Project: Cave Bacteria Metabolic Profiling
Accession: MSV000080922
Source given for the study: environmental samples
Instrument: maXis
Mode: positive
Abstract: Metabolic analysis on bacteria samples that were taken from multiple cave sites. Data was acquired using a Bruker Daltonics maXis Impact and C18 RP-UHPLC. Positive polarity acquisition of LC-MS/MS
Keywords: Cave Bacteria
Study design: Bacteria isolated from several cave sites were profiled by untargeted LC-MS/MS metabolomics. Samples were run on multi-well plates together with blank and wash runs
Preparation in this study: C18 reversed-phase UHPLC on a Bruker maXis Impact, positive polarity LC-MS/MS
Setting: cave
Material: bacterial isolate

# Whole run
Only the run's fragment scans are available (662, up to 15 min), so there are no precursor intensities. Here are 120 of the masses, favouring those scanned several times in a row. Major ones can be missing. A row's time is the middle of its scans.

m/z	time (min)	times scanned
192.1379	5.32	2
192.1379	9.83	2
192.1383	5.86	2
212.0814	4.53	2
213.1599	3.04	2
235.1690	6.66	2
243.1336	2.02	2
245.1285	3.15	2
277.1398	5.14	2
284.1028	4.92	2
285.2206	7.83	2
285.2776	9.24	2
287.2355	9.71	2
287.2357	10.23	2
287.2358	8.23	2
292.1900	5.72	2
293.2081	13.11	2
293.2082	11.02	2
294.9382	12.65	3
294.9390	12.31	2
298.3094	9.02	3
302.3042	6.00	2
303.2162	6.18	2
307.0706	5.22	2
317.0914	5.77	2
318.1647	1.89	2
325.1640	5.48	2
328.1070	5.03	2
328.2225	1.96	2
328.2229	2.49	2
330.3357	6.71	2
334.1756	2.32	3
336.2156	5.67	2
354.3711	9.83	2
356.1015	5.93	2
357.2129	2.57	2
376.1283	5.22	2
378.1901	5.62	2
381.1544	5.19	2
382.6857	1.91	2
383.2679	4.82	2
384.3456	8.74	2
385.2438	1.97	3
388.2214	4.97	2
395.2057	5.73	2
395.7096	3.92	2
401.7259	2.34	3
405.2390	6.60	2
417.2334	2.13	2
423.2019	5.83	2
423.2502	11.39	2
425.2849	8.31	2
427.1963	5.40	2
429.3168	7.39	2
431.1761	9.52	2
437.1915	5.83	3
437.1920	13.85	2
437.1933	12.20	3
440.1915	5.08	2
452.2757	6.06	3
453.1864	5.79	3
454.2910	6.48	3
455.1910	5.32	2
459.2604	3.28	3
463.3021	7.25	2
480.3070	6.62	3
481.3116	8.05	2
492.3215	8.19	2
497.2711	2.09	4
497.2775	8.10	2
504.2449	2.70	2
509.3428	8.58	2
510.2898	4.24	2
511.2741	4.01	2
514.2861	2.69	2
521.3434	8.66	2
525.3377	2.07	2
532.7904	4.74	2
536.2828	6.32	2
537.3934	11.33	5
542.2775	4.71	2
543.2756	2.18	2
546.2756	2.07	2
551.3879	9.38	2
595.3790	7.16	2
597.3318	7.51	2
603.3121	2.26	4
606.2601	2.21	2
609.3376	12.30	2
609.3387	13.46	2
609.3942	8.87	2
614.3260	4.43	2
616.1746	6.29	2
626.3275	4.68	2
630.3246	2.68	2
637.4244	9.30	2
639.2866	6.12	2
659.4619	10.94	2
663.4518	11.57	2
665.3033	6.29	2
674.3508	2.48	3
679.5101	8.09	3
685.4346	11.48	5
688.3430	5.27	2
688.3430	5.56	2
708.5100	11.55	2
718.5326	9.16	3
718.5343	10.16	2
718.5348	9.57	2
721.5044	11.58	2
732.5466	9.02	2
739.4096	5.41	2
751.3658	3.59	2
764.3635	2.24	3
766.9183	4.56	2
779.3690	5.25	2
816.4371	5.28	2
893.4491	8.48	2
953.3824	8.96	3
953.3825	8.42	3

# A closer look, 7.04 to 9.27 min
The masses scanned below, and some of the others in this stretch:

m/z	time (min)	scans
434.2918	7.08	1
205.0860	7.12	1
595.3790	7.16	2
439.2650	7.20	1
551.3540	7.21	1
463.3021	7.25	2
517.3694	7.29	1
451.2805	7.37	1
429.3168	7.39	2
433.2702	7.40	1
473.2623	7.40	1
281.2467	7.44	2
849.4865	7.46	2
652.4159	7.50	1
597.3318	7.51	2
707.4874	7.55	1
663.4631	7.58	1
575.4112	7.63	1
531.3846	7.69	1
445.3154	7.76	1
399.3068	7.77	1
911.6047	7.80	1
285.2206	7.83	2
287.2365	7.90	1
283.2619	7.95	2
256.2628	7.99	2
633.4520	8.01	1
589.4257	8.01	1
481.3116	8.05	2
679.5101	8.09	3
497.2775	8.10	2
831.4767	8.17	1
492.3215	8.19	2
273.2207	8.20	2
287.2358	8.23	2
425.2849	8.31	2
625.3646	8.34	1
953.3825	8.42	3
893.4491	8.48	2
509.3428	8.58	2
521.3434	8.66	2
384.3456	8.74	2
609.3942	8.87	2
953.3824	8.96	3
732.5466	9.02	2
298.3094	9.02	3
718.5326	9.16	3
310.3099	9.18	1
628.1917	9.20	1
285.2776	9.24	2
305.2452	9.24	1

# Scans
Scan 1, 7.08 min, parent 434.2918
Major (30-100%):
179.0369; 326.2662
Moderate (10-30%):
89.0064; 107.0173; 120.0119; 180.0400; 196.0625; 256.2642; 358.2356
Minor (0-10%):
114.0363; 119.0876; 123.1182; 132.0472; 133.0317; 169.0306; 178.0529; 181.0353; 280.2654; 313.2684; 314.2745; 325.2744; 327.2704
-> [M+H]+ of C22H43NO5S; a weak lead is CCCCCCCCCCCCCCCC(=O)NC(CSCC(O)CO)C(=O)O or something close to it. Likely class: Carboxylic acids and derivatives.
Annotated peaks: 326.2662 C19H36NO3+ (C3H8O2S lost) | 325.2744 C20H37O3+ (C2H7NO2S lost) | 280.2654 C18H34NO+ (C4H10O4S lost) | 256.2642 C16H34NO+ (C6H10O4S lost) | 179.0369 C6H11O4S+ | 178.0529 C6H12NO3S+ | 169.0306 C8H9O2S+ | 133.0317 C5H9O2S+ | 132.0472 C5H10NOS+ | 123.1182 C9H15+ | 120.0119 C3H6NO2S+ | 119.0876 C6H15S+ | 114.0363 C5H8NS+ | 107.0173 C3H7O2S+ | 89.0064 C3H5OS+

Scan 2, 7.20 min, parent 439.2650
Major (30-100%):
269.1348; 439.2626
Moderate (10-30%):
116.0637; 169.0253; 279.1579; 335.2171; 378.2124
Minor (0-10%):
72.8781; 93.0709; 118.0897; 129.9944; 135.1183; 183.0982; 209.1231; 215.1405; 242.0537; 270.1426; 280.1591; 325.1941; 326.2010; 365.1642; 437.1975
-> Low-mass fragments fit 135.1183 C10H15+, 93.0709 C7H9+.

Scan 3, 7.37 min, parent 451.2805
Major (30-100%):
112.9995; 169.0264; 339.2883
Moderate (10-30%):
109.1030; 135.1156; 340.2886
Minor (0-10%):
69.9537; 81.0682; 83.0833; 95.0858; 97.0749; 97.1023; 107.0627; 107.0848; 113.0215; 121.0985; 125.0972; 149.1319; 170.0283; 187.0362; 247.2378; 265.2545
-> [M+H]+ of C22H43O7P; a weak lead is CCCCCCCCC=CCCCCCCCC(=O)OCC(O)COP(=O)(O)OC or something close to it. Likely class: Glycerophospholipids.
Annotated peaks: 339.2883 C21H39O3+ (CH5O4P lost) | 265.2545 C18H33O+ (C4H11O6P lost) | 187.0362 C4H12O6P+ | 169.0264 C4H10O5P+ | 149.1319 C11H17+ | 135.1156 C10H15+ | 125.0972 C8H13O+ | 113.0215 C5H5O3+ | 112.9995 CH6O4P+ | 109.1030 C8H13+ | 107.0848 C8H11+ | 97.1023 C7H13+ | 95.0858 C7H11+ | 81.0682 C6H9+

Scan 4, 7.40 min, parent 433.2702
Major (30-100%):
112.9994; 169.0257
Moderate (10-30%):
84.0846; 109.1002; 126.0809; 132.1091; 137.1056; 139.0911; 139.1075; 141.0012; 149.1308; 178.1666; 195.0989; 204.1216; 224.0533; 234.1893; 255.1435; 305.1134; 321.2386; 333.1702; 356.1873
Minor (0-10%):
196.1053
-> Best ion formula, uncertain: C22H42O6P+. Another ion of the same compound would help confirm this.
Annotated peaks: 305.1134 C13H22O6P+ (C9H20 lost) | 169.0257 C4H10O5P+ | 149.1308 C11H17+ | 112.9994 CH6O4P+ | 109.1002 C8H13+

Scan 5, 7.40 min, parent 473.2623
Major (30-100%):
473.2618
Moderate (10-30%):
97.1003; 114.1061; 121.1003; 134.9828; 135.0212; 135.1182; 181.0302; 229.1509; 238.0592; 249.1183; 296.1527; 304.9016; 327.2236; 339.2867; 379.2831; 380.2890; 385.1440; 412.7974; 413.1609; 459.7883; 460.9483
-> Elutes with scan 3, and together they fit one molecule, C22H43O7P, as [M+H]+ there and [M+Na]+ here. [M+Na]+ of C22H43O7P; a weak lead is CCCCCCCCC=CCCCCCCCC(=O)OCC(O)COP(=O)(O)OC or something close to it. Likely class: Glycerophospholipids. Another ion of the same compound would help confirm this.
Annotated peaks: 473.2618 precursor | 379.2831 C21H40NaO4+ (CH3O3P lost) | 135.1182 C10H15+ | 97.1003 C7H13+

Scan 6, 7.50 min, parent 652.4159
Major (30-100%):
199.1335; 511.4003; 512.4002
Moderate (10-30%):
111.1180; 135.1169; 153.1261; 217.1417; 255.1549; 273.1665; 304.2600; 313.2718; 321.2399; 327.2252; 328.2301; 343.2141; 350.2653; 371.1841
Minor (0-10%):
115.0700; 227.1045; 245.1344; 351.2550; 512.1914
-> Neutral losses: C2H8NO4P to 511.4003. Low-mass fragments fit 111.1180 C8H15+.

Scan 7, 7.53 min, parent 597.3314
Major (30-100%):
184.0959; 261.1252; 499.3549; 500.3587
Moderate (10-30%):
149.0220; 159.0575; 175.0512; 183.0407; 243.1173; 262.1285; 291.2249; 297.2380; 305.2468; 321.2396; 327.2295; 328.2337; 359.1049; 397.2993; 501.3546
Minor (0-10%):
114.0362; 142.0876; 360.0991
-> [M+H]+ of C27H53N2O8PS; a weak lead is hexadecanoyl-4'-phosphopantetheine, CCCCCCCCCCCCCCCC(=O)SCCNC(=O)CCNC(=O)C(O)C(C)(C)COP(=O)(O)O or something close to it.
Annotated peaks: 499.3549 C27H51N2O4S+ (H3PO4 lost) | 359.1049 C11H24N2O7PS+ | 328.2337 C18H34NO2S+ | 297.2380 C17H33N2S+ | 184.0959 C9H14NO3+ | 149.0220 C8H5O3+ | 142.0876 C7H12NO2+ | 114.0362 C5H8NS+

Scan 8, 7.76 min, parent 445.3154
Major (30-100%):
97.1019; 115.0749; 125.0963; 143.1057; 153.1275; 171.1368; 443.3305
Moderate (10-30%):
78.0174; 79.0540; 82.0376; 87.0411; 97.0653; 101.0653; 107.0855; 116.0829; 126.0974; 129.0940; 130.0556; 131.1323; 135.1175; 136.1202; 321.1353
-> Low-mass fragments fit 135.1175 C10H15+, 97.1019 C7H13+.

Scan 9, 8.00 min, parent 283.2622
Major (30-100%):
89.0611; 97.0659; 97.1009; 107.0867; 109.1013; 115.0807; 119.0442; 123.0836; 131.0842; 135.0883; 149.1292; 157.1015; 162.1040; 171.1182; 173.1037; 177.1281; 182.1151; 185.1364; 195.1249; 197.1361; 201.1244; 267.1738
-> Best ion formula, uncertain: C18H35O2+. Some main peaks are unassigned, so the spectrum may be mixed.

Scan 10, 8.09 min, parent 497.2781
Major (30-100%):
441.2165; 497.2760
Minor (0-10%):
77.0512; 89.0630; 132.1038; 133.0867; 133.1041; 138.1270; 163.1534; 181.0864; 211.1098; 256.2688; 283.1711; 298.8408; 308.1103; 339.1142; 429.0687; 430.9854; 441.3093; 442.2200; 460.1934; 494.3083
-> Composition C28H43NaO4P+; not identified further. Another ion of the same compound would help confirm this.

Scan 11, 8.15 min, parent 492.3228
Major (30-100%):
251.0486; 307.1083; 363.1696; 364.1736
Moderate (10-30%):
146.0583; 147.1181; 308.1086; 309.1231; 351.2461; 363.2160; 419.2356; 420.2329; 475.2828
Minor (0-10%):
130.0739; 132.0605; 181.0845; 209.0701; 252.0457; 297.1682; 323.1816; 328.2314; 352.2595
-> Best ion formula, uncertain: C30H42N3O3+. This scan alone may not settle the call.
Annotated peaks: 420.2329 C25H30N3O3+ (C5H12 lost) | 419.2356 C26H31N2O3+ (C4H11N lost) | 363.1696 C22H23N2O3+ (C8H19N lost) | 352.2595 C19H34N3O3+ (C11H8 lost) | 351.2461 C23H31N2O+ (C7H11NO2 lost) | 309.1231 C18H17N2O3+ (C12H25N lost) | 307.1083 C18H15N2O3+ (C12H27N lost) | 209.0701 C13H9N2O+ | 147.1181 C11H15+ | 146.0583 C9H8NO+

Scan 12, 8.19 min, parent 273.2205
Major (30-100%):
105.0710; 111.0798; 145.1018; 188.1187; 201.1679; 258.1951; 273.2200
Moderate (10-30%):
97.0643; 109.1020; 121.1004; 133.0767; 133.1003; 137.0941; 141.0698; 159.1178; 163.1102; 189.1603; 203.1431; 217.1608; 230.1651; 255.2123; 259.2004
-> Best ion formula, uncertain: C19H29O+.
Annotated peaks: 273.2200 precursor | 255.2123 C19H27+ (H2O lost) | 217.1608 C15H21O+ (C4H8 lost) | 203.1431 C14H19O+ (C5H10 lost) | 163.1102 C11H15O+ (C8H14 lost) | 159.1178 C12H15+ (C7H14O lost) | 145.1018 C11H13+ (C8H16O lost) | 141.0698 C11H9+ | 133.1003 C10H13+ (C9H16O lost) | 121.1004 C9H13+ (C10H16O lost) | 111.0798 C7H11O+ (C12H18 lost) | 109.1020 C8H13+ (C11H16O lost) | 105.0710 C8H9+ (C11H20O lost) | 97.0643 C6H9O+ (C13H20 lost)

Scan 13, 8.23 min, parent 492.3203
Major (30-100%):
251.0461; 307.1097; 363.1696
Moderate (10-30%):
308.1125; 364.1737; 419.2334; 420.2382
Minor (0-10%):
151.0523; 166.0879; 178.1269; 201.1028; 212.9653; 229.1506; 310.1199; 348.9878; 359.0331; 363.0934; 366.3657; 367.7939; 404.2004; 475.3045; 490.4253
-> Best ion formula, uncertain: C30H42N3O3+.
Annotated peaks: 419.2334 C26H31N2O3+ (C4H11N lost) | 363.1696 C22H23N2O3+ (C8H19N lost) | 310.1199 C17H16N3O3+ (C13H26 lost) | 307.1097 C18H15N2O3+ (C12H27N lost) | 201.1028 C12H13N2O+ | 166.0879 C9H12NO2+

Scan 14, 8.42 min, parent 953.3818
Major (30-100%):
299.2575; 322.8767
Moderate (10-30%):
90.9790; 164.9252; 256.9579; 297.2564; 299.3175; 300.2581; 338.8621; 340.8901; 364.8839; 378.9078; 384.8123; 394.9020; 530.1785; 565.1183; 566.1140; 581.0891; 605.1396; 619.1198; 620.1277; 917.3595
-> Neutral losses: 2 H2O to 917.3595.

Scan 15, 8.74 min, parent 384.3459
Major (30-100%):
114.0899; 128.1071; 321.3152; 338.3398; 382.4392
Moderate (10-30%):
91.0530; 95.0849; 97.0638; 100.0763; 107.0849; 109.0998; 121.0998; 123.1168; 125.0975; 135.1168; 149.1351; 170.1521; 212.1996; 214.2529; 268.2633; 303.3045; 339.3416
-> Ion C23H46NO3+, likely [M+H]+ of C23H45NO3; structure open. This scan alone may not settle the call.
Structure candidates for C23H45NO3 [M+H]+, most likely first: 23-amino-23-oxotricosanoic acid, NC(=O)CCCCCCCCCCCCCCCCCCCCCC(=O)O, p=0.28 | other, p=0.72
Annotated peaks: 338.3398 C22H44NO+ (CH2O2 lost) | 321.3152 C22H41O+ (CH5NO2 lost) | 303.3045 C22H39+ | 268.2633 C17H34NO+ (C6H12O2 lost) | 214.2529 C14H32N+ (C9H14O3 lost) | 212.1996 C13H26NO+ (C10H20O2 lost) | 170.1521 C10H20NO+ | 135.1168 C10H15+ | 128.1071 C7H14NO+ | 125.0975 C8H13O+ | 123.1168 C9H15+ | 121.0998 C9H13+ | 114.0899 C6H12NO+ | 109.0998 C8H13+ | 107.0849 C8H11+ | 100.0763 C5H10NO+ | 97.0638 C6H9O+ | 95.0849 C7H11+ | 91.0530 C7H7+

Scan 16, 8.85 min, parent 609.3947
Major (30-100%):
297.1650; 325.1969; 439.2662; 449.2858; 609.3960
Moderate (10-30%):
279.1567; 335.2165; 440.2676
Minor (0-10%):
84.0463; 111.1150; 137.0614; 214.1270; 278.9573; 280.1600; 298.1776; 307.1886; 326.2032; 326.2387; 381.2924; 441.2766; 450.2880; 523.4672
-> Low-mass fragments fit 111.1150 C8H15+, 84.0463 C4H6NO+.

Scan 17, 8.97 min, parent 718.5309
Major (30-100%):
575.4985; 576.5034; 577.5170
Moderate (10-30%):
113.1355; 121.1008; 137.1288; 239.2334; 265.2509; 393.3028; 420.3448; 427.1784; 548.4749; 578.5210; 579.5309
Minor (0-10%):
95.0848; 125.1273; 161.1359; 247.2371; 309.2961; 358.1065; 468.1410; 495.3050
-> A weak lead: PE 34:1, C39H76NO8P, [M+H]+.
Annotated peaks: 577.5170 C37H69O4+ (C2H8NO4P lost) | 548.4749 C31H67NO4P+ (C8H10O4 lost) | 495.3050 C24H48O8P+ | 265.2509 C18H33O+ | 121.1008 C9H13+ | 95.0848 C7H11+

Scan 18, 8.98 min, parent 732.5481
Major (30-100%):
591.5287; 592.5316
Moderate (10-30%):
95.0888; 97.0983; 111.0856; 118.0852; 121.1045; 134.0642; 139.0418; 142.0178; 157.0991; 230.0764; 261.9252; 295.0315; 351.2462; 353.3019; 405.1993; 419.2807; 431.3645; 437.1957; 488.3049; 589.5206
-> Best ion formula, uncertain: C40H79NO8P+.
Annotated peaks: 592.5316 C37H70NO4+ (C3H9O4P lost) | 589.5206 C38H69O4+ | 431.3645 C25H52O3P+ | 405.1993 C19H34O7P+ | 353.3019 C22H41O3+ | 230.0764 C6H17NO6P+ | 118.0852 C5H12NO2+

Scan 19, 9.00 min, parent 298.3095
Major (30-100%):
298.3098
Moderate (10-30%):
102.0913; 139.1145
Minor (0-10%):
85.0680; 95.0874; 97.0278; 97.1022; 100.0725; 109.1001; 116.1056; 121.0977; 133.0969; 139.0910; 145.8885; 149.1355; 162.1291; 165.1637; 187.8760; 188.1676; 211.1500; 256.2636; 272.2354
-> Best ion formula, uncertain: C19H40NO+.

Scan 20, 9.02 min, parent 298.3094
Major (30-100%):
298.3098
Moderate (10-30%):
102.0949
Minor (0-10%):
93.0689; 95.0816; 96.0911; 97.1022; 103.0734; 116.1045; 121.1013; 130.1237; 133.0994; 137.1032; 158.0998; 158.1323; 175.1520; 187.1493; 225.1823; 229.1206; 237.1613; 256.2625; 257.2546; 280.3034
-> Best ion formula, uncertain: C19H40NO+.

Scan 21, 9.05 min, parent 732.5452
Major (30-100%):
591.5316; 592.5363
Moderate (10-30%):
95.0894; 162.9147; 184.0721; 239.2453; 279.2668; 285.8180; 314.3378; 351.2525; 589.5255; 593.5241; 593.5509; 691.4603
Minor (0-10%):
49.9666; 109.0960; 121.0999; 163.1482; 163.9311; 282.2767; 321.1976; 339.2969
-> Best ion formula, uncertain: C40H79NO8P+.
Annotated peaks: 593.5509 C38H73O4+ (C2H6NO4P lost) | 593.5241 C34H74O5P+ (C6H5NO3 lost) | 591.5316 C38H71O4+ (C2H8NO4P lost) | 351.2525 C21H35O4+ | 282.2767 C18H36NO+ | 279.2668 C19H35O+ | 184.0721 C5H15NO4P+ | 163.1482 C12H19+ | 121.0999 C9H13+

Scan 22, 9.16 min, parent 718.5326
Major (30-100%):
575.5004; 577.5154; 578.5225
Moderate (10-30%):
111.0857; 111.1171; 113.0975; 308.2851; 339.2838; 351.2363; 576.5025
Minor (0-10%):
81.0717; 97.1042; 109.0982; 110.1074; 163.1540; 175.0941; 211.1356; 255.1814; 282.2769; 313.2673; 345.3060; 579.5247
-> Likely the lipid PE 34:1 (C39H76NO8P, [M+H]+).
Annotated peaks: 578.5225 C33H73NO4P+ (C6H4O4 lost) | 577.5154 C37H69O4+ (C2H8NO4P lost) | 282.2769 C18H36NO+ | 113.0975 C7H13O+ | 111.1171 C8H15+ | 81.0717 C6H9+

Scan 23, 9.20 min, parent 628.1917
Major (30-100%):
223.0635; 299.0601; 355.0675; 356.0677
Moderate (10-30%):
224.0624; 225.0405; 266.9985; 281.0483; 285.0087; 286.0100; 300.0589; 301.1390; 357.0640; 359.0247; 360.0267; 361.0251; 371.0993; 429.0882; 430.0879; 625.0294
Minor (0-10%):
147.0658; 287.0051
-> Precursor ion composition C27H34NO16+; no structure assigned.
Annotated peaks: 429.0882 C14H21O15+ (C13H13NO lost) | 371.0993 C16H19O10+ | 361.0251 C9H13O15+ | 359.0247 C13H11O12+ | 356.0677 C7H18NO15+ | 355.0675 C15H15O10+ | 300.0589 C8H14NO11+ | 299.0601 C9H15O11+ | 287.0051 C10H7O10+ | 285.0087 C7H9O12+ | 281.0483 C9H13O10+ | 266.9985 C7H7O11+ | 225.0405 C10H9O6+ | 147.0658 C6H11O4+

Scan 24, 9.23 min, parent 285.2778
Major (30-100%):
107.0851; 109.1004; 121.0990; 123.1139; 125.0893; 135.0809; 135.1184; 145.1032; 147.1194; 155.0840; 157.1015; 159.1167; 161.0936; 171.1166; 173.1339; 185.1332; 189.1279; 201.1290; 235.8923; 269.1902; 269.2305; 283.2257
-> Best ion formula, uncertain: C18H37O2+. Some main peaks are unassigned, so the spectrum may be mixed.

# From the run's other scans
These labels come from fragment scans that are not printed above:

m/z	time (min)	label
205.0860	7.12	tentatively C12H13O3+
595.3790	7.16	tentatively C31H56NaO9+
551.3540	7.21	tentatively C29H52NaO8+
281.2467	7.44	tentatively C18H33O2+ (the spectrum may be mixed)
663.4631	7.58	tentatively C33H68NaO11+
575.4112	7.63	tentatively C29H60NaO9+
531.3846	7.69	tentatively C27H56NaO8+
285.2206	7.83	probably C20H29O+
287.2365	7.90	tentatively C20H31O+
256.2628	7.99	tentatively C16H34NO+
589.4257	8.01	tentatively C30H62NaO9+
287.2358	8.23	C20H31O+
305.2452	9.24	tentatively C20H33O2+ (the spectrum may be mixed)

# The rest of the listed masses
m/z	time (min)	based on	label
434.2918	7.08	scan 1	tentatively CCCCCCCCCCCCCCCC(=O)NC(CSCC(O)CO)C(=O)O or an isomer, C22H43NO5S [M+H]+
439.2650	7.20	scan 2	unknown
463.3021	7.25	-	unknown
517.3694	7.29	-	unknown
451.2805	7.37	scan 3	tentatively CCCCCCCCC=CCCCCCCCC(=O)OCC(O)COP(=O)(O)OC or an isomer, C22H43O7P [M+H]+
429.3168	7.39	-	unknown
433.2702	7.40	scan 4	tentatively C22H42O6P+
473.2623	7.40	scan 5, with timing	probably [M+Na]+ of the molecule that gives 451.2805 (tentatively CCCCCCCCC=CCCCCCCCC(=O)OCC(O)COP(=O)(O)OC or an isomer)
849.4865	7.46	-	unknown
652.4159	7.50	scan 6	unknown
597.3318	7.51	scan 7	tentatively hexadecanoyl-4'-phosphopantetheine or an isomer, C27H53N2O8PS [M+H]+
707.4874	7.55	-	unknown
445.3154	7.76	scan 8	unknown
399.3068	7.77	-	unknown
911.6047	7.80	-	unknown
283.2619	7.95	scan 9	tentatively C18H35O2+ (the spectrum may be mixed)
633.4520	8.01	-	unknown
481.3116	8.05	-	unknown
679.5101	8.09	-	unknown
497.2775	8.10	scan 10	probably C28H43NaO4P+
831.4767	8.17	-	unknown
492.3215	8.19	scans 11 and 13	tentatively C30H42N3O3+
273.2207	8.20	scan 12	tentatively C19H29O+
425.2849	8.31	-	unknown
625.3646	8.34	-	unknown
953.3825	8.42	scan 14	unknown
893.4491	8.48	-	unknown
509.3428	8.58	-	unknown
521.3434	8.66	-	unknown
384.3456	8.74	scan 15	probably C23H45NO3 [M+H]+
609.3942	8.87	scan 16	unknown
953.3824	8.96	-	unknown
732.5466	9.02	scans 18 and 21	tentatively C40H79NO8P+
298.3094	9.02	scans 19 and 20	tentatively C19H40NO+
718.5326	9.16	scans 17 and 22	likely PE 34:1, C39H76NO8P [M+H]+
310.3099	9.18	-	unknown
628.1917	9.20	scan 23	C27H34NO16+
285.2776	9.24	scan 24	tentatively C18H37O2+ (the spectrum may be mixed)

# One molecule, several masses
- At 7.37 min, 2 masses probably come from one molecule, tentatively CCCCCCCCC=CCCCCCCCC(=O)OCC(O)COP(=O)(O)OC or an isomer (C22H43O7P): 451.2805 [M+H]+ and 473.2623 [M+Na]+.